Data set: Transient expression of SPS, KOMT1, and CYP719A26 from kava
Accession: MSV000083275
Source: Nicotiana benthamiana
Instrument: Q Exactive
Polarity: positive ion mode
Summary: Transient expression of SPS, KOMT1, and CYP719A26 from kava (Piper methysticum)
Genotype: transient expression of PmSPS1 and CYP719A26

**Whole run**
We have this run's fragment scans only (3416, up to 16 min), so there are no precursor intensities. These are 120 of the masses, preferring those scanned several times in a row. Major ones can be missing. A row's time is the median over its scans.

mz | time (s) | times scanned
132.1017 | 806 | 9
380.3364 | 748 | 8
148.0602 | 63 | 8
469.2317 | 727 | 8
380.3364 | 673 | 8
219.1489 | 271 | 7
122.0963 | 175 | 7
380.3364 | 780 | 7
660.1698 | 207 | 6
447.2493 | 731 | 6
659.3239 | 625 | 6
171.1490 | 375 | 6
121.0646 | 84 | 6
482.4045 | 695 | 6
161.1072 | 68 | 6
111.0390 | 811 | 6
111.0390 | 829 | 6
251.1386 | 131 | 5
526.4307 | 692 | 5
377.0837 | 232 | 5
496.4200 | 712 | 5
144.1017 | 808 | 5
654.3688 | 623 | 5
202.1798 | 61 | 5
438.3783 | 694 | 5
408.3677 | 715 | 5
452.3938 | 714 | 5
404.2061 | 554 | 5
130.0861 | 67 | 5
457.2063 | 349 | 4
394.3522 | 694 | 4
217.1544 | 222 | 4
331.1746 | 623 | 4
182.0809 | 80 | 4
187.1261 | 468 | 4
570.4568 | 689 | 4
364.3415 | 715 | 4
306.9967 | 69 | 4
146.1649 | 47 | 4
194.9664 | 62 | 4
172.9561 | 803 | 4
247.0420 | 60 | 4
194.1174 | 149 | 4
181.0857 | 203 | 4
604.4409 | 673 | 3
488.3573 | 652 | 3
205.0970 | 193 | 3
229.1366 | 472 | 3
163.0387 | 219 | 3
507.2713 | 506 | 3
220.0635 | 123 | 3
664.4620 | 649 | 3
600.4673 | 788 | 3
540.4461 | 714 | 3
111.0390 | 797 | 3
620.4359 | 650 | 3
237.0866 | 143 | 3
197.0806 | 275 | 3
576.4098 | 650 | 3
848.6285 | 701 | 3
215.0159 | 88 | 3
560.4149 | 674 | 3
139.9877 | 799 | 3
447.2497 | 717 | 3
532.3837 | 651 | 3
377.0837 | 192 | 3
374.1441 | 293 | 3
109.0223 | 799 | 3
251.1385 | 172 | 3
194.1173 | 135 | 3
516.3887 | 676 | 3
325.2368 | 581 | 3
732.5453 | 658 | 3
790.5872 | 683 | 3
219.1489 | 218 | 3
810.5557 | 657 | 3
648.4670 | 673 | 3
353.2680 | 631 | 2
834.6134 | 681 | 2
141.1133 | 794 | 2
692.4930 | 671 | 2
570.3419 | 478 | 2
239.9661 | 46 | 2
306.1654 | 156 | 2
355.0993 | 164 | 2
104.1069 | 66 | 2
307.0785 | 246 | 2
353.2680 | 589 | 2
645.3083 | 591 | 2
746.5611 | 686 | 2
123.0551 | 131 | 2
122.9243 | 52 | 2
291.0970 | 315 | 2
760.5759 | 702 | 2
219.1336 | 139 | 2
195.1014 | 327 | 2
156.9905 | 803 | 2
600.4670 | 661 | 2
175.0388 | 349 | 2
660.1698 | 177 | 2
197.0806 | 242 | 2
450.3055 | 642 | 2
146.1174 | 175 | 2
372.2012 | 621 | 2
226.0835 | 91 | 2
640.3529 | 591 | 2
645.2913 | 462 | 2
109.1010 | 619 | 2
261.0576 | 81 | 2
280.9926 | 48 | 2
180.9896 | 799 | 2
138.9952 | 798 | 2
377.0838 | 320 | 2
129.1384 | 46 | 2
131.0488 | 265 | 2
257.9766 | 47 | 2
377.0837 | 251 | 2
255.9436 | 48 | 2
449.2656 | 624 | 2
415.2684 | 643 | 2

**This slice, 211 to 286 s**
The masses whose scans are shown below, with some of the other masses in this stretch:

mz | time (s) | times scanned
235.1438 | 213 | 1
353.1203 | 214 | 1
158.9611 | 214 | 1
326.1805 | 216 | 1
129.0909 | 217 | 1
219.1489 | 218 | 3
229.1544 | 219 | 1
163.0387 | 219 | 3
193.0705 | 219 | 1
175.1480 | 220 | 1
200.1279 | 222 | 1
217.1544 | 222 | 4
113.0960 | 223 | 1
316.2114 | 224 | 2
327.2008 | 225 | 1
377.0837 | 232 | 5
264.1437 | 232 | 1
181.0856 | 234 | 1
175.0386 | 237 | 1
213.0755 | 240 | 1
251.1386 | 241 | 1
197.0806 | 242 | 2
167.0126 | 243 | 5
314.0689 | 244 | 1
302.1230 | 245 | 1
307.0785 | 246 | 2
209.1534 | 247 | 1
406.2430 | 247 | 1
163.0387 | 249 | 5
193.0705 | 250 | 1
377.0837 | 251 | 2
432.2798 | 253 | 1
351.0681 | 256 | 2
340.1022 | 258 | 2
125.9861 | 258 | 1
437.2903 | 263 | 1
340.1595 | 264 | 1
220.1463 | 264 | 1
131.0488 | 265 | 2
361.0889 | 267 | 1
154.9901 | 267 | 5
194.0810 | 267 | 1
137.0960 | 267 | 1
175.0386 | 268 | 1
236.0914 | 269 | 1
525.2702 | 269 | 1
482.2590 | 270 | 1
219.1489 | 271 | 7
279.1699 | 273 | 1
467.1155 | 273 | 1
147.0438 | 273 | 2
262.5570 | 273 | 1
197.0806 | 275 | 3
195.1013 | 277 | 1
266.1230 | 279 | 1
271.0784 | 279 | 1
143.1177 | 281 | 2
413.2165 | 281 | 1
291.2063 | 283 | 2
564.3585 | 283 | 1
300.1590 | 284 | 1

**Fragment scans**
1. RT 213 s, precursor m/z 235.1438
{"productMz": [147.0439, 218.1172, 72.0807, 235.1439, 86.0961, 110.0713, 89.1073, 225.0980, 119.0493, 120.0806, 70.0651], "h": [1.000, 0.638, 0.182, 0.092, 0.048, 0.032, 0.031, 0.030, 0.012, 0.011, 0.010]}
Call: Likely Coumaroyl putrescin, NCCCCNC(=O)C=Cc1ccc(O)cc1 (C13H18N2O2, [M+H]+). (p = 0.88). Class: Cinnamic acids and derivatives.
Peak assignments:
  72.0807 C4H10N+ (piece *CCCCN)
  86.0961 C5H12N+
  147.0439 C9H7O2+ coumaroyl acylium
  218.1172 C13H16NO2+ loss of NH3
  235.1439 C13H19N2O2+ precursor
Chance of each structure for C13H18N2O2 [M+H]+:
  Coumaroyl putrescin, NCCCCNC(=O)C=Cc1ccc(O)cc1, p=88%
  something else, p=12%

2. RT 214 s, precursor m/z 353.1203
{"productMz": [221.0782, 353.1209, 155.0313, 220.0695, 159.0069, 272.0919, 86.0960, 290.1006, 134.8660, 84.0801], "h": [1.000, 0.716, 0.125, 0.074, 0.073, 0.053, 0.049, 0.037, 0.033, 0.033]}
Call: Ion C15H22NaO8+, likely [M+Na]+ of C15H22O8; structure open. (p = 0.96).
Peak assignments:
  155.0313 C5H8NaO4+
  221.0782 C10H14NaO4+
  353.1209 C15H22NaO8+ precursor

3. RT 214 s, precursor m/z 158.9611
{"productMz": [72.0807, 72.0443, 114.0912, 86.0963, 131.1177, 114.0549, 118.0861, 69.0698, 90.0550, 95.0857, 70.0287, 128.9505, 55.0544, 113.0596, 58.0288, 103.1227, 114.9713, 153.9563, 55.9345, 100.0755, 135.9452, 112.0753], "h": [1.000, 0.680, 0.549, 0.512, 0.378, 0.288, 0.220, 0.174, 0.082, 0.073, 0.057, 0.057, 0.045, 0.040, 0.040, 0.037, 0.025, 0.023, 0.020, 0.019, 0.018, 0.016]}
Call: Likely iron adduct ion: FeC3H5NO3+. This scan alone may not settle the call. (p = 0.95)

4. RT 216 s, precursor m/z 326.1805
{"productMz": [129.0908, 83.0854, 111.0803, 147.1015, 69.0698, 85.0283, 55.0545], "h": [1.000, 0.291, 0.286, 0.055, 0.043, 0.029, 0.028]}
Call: The ion is C13H28NO8+. (p = 1.00).
Peak assignments:
  69.0698 C5H9+
  83.0854 C6H11+
  111.0803 C7H11O+
  129.0908 C7H13O2+
  147.1015 C7H15O3+

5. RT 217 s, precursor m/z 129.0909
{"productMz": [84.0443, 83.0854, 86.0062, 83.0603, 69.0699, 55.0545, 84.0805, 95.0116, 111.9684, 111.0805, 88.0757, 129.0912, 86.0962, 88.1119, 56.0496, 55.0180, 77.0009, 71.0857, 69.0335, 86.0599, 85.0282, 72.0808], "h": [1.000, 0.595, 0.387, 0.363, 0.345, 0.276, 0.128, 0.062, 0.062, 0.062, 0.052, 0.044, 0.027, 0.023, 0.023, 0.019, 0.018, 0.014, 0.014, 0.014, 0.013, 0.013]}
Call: Mass differences fit CH2O2 to 83.0854, C2H4O2 to 69.0699. Low-mass fragments fit 111.0805 C7H11O+, 88.0757 C4H10NO+, 84.0805 C5H10N+, 84.0443 C4H6NO+, 83.0854 C6H11+, 83.0603 C4H7N2+, 69.0699 C5H9+, 55.0545 C4H7+.

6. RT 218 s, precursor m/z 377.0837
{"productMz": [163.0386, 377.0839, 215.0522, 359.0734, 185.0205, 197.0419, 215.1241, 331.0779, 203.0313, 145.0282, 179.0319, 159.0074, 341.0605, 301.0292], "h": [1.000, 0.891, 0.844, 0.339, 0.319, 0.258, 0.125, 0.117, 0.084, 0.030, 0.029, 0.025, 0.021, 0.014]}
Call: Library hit: Chlorogenic Acid; C16H18O9; [M+Na]+; O=C(C=Cc1ccc(O)c(O)c1)OC1CC(O)(C(=O)O)CC(O)C1O.
Peak assignments:
  163.0386 C9H7O3+ caffeoyl acylium
  185.0205 C9H6NaO3+
  197.0419 C7H10NaO5+
  215.0522 C7H12NaO6+
  359.0734 C16H16NaO8+ loss of H2O
  377.0839 C16H18NaO9+ precursor

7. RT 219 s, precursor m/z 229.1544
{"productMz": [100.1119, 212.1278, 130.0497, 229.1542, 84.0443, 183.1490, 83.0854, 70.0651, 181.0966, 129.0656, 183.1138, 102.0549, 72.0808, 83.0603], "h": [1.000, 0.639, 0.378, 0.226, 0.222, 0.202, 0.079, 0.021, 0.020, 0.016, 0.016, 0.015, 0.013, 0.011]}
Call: Ion C11H21N2O3+, likely [M+H]+ of C11H20N2O3; structure open. (p = 0.99).
Peak assignments:
  83.0854 C6H11+
  84.0443 C4H6NO+
  100.1119 C6H14N+
  130.0497 C5H8NO3+ loss of C6H13N
  183.1490 C10H19N2O+ loss of CH2O2
  212.1278 C11H18NO3+ loss of NH3
  229.1542 C11H21N2O3+ precursor
Chance of each structure for C11H20N2O3 [M+H]+:
  2-amino-5-(cyclohexylamino)-5-oxopentanoic acid, NC(CCC(=O)NC1CCCCC1)C(=O)O, p=49%
  something else, p=51%

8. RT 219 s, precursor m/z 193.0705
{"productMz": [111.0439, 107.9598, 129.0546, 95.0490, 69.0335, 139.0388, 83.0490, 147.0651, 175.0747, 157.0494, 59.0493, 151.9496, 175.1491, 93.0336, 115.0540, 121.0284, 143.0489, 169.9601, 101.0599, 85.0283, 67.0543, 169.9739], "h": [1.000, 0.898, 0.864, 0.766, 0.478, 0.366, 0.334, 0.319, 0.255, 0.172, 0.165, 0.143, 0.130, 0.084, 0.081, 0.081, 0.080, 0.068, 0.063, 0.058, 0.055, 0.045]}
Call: Likely Quinic acid, O=C(O)C1(O)CC(O)C(O)C(O)C1 or a close isomer (C7H12O6, [M+H]+). (p = 0.72).
Peak assignments:
  59.0493 C3H7O+
  67.0543 C5H7+
  69.0335 C4H5O+
  83.0490 C5H7O+
  85.0283 C4H5O2+
  93.0336 C6H5O+
  95.0490 C6H7O+
  101.0599 C5H9O2+ loss of C2H4O4
  111.0439 C6H7O2+
  121.0284 C7H5O2+
  129.0546 C6H9O3+ loss of CH2O2 + H2O
  139.0388 C7H7O3+ loss of 3 H2O
  147.0651 C6H11O4+ loss of CH2O2
  157.0494 C7H9O4+ loss of 2 H2O
Chance of each structure for C7H12O6 [M+H]+:
  Quinic acid, O=C(O)C1(O)CC(O)C(O)C(O)C1, p=36%
  something else, p=64%

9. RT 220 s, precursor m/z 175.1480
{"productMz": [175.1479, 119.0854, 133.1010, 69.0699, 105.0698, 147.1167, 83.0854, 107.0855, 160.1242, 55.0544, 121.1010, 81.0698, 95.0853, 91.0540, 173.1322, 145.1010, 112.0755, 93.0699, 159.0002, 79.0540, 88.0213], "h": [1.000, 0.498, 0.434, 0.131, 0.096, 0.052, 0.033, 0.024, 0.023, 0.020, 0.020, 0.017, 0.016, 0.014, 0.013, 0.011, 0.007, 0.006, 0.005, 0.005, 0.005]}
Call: The ion is C13H19+. (p = 1.00).
Peak assignments:
  55.0544 C4H7+
  69.0699 C5H9+
  83.0854 C6H11+ loss of C7H8
  105.0698 C8H9+ loss of C5H10
  107.0855 C8H11+ loss of C5H8
  119.0854 C9H11+ loss of C4H8
  121.1010 C9H13+ loss of C4H6
  133.1010 C10H13+ loss of C3H6
  147.1167 C11H15+ loss of C2H4
  175.1479 C13H19+ precursor
Chance of each structure for C13H20O [M+H-H2O]+:
  2,5,5-trimethyl-1,3,6,7-tetrahydronaphthalen-2-ol, CC1(O)CC=C2C(=CCCC2(C)C)C1, p=12%
  CC1=CC2=CC(O)CC(C)(C)C2CC1 (in silico), p=3%
  something else, p=85%

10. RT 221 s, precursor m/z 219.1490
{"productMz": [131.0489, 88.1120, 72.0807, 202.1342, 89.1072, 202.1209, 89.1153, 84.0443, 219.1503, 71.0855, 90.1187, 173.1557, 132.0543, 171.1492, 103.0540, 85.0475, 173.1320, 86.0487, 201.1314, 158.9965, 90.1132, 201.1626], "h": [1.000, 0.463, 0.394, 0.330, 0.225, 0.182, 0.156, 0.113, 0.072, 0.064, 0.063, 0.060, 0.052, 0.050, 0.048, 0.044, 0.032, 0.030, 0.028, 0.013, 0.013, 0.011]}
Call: [M+H]+ of C13H18N2O; best candidate, uncertain: Cinnamoyl putrescin, NCCCCNC(=O)C=Cc1ccccc1. (p = 0.65).
Peak assignments:
  71.0855 C5H11+
  72.0807 C4H10N+
  84.0443 C4H6NO+
  88.1120 C5H14N+
  89.1072 C4H13N2+
  103.0540 C8H7+
  131.0489 C9H7O+ loss of C4H12N2
  219.1503 C13H19N2O+ precursor
Chance of each structure for C13H18N2O [M+H]+:
  Cinnamoyl putrescin, NCCCCNC(=O)C=Cc1ccccc1, p=65%
  something else, p=35%

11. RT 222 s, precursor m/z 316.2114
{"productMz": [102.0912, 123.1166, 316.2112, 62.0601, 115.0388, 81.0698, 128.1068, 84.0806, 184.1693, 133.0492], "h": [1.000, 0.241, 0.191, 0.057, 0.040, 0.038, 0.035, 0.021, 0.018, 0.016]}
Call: Ion C16H30NO5+, likely [M+H]+ of C16H29NO5; structure open. (p = 0.91).
Peak assignments:
  62.0601 C2H8NO+
  102.0912 C5H12NO+
  115.0388 C5H7O3+
  123.1166 C9H15+
  316.2112 C16H30NO5+ precursor
Chance of each structure for C16H29NO5 [M+H]+:
  COC(=O)CCC(=O)OCCN1C(C)(C)CC(O)CC1(C)C, p=11%
  CC1(C)CC(OC(=O)CCCC(=O)O)CC(C)(C)N1CCO (in silico), p=3%
  COC(=O)CCC(=O)OC1CC(C)(C)N(CCO)C(C)(C)C1 (in silico), p=3%
  something else, p=83%

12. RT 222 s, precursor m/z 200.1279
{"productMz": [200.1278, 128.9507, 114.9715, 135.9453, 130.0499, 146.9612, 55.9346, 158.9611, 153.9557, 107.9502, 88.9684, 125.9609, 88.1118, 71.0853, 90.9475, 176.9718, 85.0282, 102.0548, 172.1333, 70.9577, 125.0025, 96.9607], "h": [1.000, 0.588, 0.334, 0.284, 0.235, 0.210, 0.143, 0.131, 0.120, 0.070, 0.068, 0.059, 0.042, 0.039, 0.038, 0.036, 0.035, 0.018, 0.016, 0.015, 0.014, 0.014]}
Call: Tentative composition C10H18NO3+. Some main peaks are unassigned, so the spectrum may be mixed.

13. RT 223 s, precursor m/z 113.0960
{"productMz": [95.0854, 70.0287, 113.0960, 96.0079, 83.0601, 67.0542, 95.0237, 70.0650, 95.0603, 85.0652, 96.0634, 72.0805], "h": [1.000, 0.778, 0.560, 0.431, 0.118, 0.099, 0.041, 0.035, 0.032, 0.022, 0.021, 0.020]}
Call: Ion C7H13O+, likely [M+H]+ of C7H12O; structure open.

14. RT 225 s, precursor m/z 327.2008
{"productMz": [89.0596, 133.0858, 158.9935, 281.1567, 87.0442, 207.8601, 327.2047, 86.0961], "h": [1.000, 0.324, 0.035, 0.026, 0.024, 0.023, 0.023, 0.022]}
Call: heptaethylene glycol, OCCOCCOCCOCCOCCOCCOCCO; C14H30O8, [M+H]+. No standard was run. (p = 0.97).
Peak assignments:
  89.0596 C4H9O2+ (piece *CCOCCO)
  133.0858 C6H13O3+ (piece *CCOCCOCCO)
  327.2047 C14H31O8+ precursor
Chance of each structure for C14H30O8 [M+H]+:
  heptaethylene glycol, OCCOCCOCCOCCOCCOCCOCCO, p=97%
  something else, p=3%

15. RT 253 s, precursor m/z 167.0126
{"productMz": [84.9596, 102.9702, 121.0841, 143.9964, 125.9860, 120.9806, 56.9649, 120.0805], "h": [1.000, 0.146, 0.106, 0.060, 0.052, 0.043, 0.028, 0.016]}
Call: Reads as inorganic or metal-containing ion. (p = 0.80)

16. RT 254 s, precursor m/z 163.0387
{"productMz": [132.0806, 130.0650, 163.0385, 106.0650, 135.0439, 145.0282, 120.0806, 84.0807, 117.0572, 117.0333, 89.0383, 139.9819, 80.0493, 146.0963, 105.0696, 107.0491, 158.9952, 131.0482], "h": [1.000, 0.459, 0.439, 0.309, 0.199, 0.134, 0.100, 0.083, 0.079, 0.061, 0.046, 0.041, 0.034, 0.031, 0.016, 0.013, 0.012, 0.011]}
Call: The ion is C9H7O3+.

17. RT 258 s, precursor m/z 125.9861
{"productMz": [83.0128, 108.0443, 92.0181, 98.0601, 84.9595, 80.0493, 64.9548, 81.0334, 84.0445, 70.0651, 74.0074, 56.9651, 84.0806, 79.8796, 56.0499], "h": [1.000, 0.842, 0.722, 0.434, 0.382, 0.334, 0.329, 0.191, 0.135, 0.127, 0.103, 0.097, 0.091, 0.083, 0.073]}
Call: Unknown.

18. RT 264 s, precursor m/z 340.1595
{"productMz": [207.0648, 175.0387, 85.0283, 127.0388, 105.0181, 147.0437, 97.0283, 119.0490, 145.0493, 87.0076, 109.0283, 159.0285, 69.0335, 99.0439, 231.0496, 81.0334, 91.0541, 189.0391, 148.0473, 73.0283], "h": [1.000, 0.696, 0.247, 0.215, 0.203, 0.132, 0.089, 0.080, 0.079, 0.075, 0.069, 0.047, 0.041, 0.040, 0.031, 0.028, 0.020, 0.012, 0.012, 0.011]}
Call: Tentative composition C13H26NO9+. (p = 0.58).
Peak assignments:
  69.0335 C4H5O+
  85.0283 C4H5O2+
  87.0076 C3H3O3+
  97.0283 C5H5O2+
  99.0439 C5H7O2+
  105.0181 C3H5O4+
  109.0283 C6H5O2+
  119.0490 C8H7O+
  127.0388 C6H7O3+
  145.0493 C6H9O4+
  147.0437 C9H7O2+
  159.0285 C6H7O5+
  175.0387 C10H7O3+
  207.0648 C11H11O4+

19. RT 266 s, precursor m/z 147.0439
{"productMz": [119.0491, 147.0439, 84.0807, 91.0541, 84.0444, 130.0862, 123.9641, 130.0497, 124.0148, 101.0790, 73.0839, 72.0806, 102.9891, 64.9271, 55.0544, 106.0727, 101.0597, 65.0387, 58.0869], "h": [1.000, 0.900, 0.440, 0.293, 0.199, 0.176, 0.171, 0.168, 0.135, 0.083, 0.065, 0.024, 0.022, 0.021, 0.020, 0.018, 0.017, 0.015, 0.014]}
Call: Mass differences fit CO to 119.0491. Low-mass fragments fit 91.0541 C7H7+, 84.0807 C5H10N+, 84.0444 C4H6NO+.

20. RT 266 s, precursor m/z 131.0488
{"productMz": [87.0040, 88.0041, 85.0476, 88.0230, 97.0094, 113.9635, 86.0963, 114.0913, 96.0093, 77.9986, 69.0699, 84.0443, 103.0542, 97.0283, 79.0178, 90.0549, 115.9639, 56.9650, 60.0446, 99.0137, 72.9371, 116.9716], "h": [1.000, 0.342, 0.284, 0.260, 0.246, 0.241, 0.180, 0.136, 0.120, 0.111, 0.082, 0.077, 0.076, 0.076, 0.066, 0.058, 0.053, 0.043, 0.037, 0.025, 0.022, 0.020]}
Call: Low-mass fragments fit 103.0542 C8H7+, 79.0178 C5H3O+, 69.0699 C5H9+.

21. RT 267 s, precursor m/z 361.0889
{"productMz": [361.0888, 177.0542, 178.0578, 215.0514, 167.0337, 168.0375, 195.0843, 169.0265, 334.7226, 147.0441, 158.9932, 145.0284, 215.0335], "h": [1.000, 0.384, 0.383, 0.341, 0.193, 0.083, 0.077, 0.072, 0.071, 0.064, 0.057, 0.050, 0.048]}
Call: Ion C16H18NaO8+, likely [M+Na]+ of C16H18O8; structure open. (p = 0.99).
Peak assignments:
  145.0284 C9H5O2+
  147.0441 C9H7O2+
  158.9932 C5H3O6+
  167.0337 C8H7O4+
  169.0265 C9H6NaO2+
  177.0542 C10H9O3+
  215.0335 C12H7O4+
  215.0514 C7H12NaO6+
  361.0888 C16H18NaO8+ precursor
Chance of each structure for C16H18O8 [M+Na]+:
  O=C(C=Cc1ccc(O)cc1)OC1CC(O)(C(=O)O)CC(O)C1O, p=26%
  4-P-Coumaroylquinic acid, O=C(C=Cc1ccc(O)cc1)OC1C(O)CC(O)(C(=O)O)CC1O, p=16%
  O=C(C=Cc1ccc(O)cc1)OC(=O)C1(O)CC(O)C(O)C(O)C1, p=9%
  O=C(C=Cc1ccc(O)cc1)OC1(C(=O)O)CC(O)C(O)C(O)C1, p=6%
  something else, p=43%

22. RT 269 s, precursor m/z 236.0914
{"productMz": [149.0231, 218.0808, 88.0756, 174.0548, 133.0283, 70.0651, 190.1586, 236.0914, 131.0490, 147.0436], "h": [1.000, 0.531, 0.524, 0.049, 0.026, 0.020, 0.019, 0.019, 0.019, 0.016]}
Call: [M+H]+ of C12H13NO4; best candidate, uncertain: 2-(morpholine-4-carbonyl)benzoic acid, O=C(O)c1ccccc1C(=O)N1CCOCC1. (p = 0.68).
Peak assignments:
  88.0756 C4H10NO+
  149.0231 C8H5O3+ loss of C4H9NO
  174.0548 C10H8NO2+ loss of C2H6O2
  218.0808 C12H12NO3+ loss of H2O
  236.0914 C12H14NO4+ precursor
Chance of each structure for C12H13NO4 [M+H]+:
  2-(morpholine-4-carbonyl)benzoic acid, O=C(O)c1ccccc1C(=O)N1CCOCC1, p=68%
  something else, p=32%

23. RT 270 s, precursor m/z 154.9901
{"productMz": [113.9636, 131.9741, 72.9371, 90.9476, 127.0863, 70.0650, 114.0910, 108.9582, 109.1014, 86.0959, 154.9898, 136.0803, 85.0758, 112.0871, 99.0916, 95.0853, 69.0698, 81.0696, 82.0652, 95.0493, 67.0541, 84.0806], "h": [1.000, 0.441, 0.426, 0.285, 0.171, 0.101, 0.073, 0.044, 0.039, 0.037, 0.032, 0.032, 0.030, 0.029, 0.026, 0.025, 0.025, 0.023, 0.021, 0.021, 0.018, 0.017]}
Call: Reads as inorganic or metal-containing ion. (p = 0.80)

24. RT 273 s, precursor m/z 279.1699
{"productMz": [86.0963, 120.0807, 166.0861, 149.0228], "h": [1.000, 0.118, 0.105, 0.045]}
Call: [M+H]+ of C15H22N2O3; a weak lead is H-Leu-Phe-OH, CC(C)CC(N)C(=O)NC(Cc1ccccc1)C(=O)O or something close to it. (p = 0.52).
Peak assignments:
  86.0963 C5H12N+
  120.0807 C8H10N+
  149.0228 C8H5O3+
  166.0861 C9H12NO2+

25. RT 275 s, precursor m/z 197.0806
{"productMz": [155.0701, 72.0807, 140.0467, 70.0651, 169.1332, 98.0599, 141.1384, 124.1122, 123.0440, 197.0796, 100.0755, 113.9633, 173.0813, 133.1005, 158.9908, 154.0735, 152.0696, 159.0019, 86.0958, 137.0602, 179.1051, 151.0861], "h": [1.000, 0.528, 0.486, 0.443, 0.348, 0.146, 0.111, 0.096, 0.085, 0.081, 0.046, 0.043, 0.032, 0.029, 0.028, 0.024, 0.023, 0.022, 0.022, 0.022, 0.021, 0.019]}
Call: Mass differences fit C2H2O to 155.0701. Low-mass fragments fit 155.0701 C8H11O3+, 123.0440 C7H7O2+.

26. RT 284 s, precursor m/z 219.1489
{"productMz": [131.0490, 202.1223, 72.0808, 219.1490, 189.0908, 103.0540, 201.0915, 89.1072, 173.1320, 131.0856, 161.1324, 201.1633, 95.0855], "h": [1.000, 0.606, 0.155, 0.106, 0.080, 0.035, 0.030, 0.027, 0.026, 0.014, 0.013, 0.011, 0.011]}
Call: [M+H]+ of C13H18N2O; best candidate, uncertain: Cinnamoyl putrescin, NCCCCNC(=O)C=Cc1ccccc1. (p = 0.67).
Peak assignments:
  72.0808 C4H10N+
  131.0490 C9H7O+ loss of C4H12N2
  202.1223 C13H16NO+ loss of NH3
  219.1490 C13H19N2O+ precursor
Chance of each structure for C13H18N2O [M+H]+:
  Cinnamoyl putrescin, NCCCCNC(=O)C=Cc1ccccc1, p=67%
  something else, p=33%

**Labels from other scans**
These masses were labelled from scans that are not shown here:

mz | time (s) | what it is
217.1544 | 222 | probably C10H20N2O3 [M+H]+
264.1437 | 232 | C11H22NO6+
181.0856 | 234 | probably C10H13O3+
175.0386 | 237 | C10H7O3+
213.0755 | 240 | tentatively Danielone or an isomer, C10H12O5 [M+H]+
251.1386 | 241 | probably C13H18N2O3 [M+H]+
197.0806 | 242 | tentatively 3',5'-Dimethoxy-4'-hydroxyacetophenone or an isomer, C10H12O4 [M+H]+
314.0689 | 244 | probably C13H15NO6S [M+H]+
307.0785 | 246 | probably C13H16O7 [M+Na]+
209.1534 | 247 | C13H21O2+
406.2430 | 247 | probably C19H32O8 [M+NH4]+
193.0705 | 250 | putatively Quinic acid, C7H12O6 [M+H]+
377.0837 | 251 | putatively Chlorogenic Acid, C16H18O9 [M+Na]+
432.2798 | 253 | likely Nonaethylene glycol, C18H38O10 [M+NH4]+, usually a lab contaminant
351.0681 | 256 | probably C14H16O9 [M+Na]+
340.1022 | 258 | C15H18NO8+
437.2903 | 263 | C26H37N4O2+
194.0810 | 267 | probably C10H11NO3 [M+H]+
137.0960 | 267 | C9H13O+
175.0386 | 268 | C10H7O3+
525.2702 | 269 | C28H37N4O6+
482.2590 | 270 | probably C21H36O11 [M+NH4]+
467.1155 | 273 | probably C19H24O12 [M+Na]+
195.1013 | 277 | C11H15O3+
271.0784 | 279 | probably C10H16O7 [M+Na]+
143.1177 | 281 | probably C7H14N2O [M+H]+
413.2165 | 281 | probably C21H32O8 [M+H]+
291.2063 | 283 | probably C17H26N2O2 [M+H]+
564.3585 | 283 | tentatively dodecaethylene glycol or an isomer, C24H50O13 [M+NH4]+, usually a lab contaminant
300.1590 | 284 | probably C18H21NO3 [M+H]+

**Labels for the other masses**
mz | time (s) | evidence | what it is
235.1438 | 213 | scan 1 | likely Coumaroyl putrescin, C13H18N2O2 [M+H]+
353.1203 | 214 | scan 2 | probably C15H22O8 [M+Na]+
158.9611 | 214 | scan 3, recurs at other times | probably an iron adduct ion (perhaps background, or a peak's tail)
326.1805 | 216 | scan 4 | C13H28NO8+
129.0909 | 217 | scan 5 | unknown
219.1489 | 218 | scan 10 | tentatively Cinnamoyl putrescin, C13H18N2O [M+H]+
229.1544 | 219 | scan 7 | probably C11H20N2O3 [M+H]+
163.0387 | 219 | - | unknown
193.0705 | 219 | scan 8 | likely Quinic acid or an isomer, C7H12O6 [M+H]+
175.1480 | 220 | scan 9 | C13H19+
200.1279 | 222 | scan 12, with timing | probably [M+H-NH3]+ of the molecule that gives 217.1544 (C10H20N2O3)
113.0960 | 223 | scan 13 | probably C7H12O [M+H]+
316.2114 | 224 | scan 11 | probably C16H29NO5 [M+H]+
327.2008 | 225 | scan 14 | heptaethylene glycol, C14H30O8 [M+H]+, usually a lab contaminant
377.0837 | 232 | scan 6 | putatively Chlorogenic Acid, C16H18O9 [M+Na]+
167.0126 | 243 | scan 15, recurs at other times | probably an inorganic or metal-containing ion (perhaps background, or a peak's tail)
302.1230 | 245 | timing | probably [M+NH4]+ of the molecule that gives 307.0785 (C13H16O7)
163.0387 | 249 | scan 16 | probably C9H7O3+
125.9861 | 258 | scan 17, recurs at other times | unknown (perhaps background, or a peak's tail)
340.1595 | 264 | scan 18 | tentatively C13H26NO9+
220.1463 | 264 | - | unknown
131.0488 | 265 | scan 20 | unknown
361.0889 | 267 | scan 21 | probably C16H18O8 [M+Na]+
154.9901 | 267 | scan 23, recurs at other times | probably an inorganic or metal-containing ion (perhaps background, or a peak's tail)
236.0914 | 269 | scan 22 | tentatively 2-(morpholine-4-carbonyl)benzoic acid, C12H13NO4 [M+H]+
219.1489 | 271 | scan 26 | tentatively Cinnamoyl putrescin, C13H18N2O [M+H]+
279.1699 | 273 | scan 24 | tentatively H-Leu-Phe-OH or an isomer, C15H22N2O3 [M+H]+
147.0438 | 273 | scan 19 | unknown
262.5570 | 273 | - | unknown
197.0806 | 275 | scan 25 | unknown
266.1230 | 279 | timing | probably [M+NH4]+ of the molecule that gives 271.0784 (C10H16O7)

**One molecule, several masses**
- At 222 s, 2 masses probably come from one molecule, C10H20N2O3: 217.1544 [M+H]+ and 200.1279 [M+H-NH3]+.
- At 246 s, 2 masses probably come from one molecule, C13H16O7: 307.0785 [M+Na]+ and 302.1230 [M+NH4]+.
- At 279 s, 2 masses probably come from one molecule, C10H16O7: 271.0784 [M+Na]+ and 266.1230 [M+NH4]+.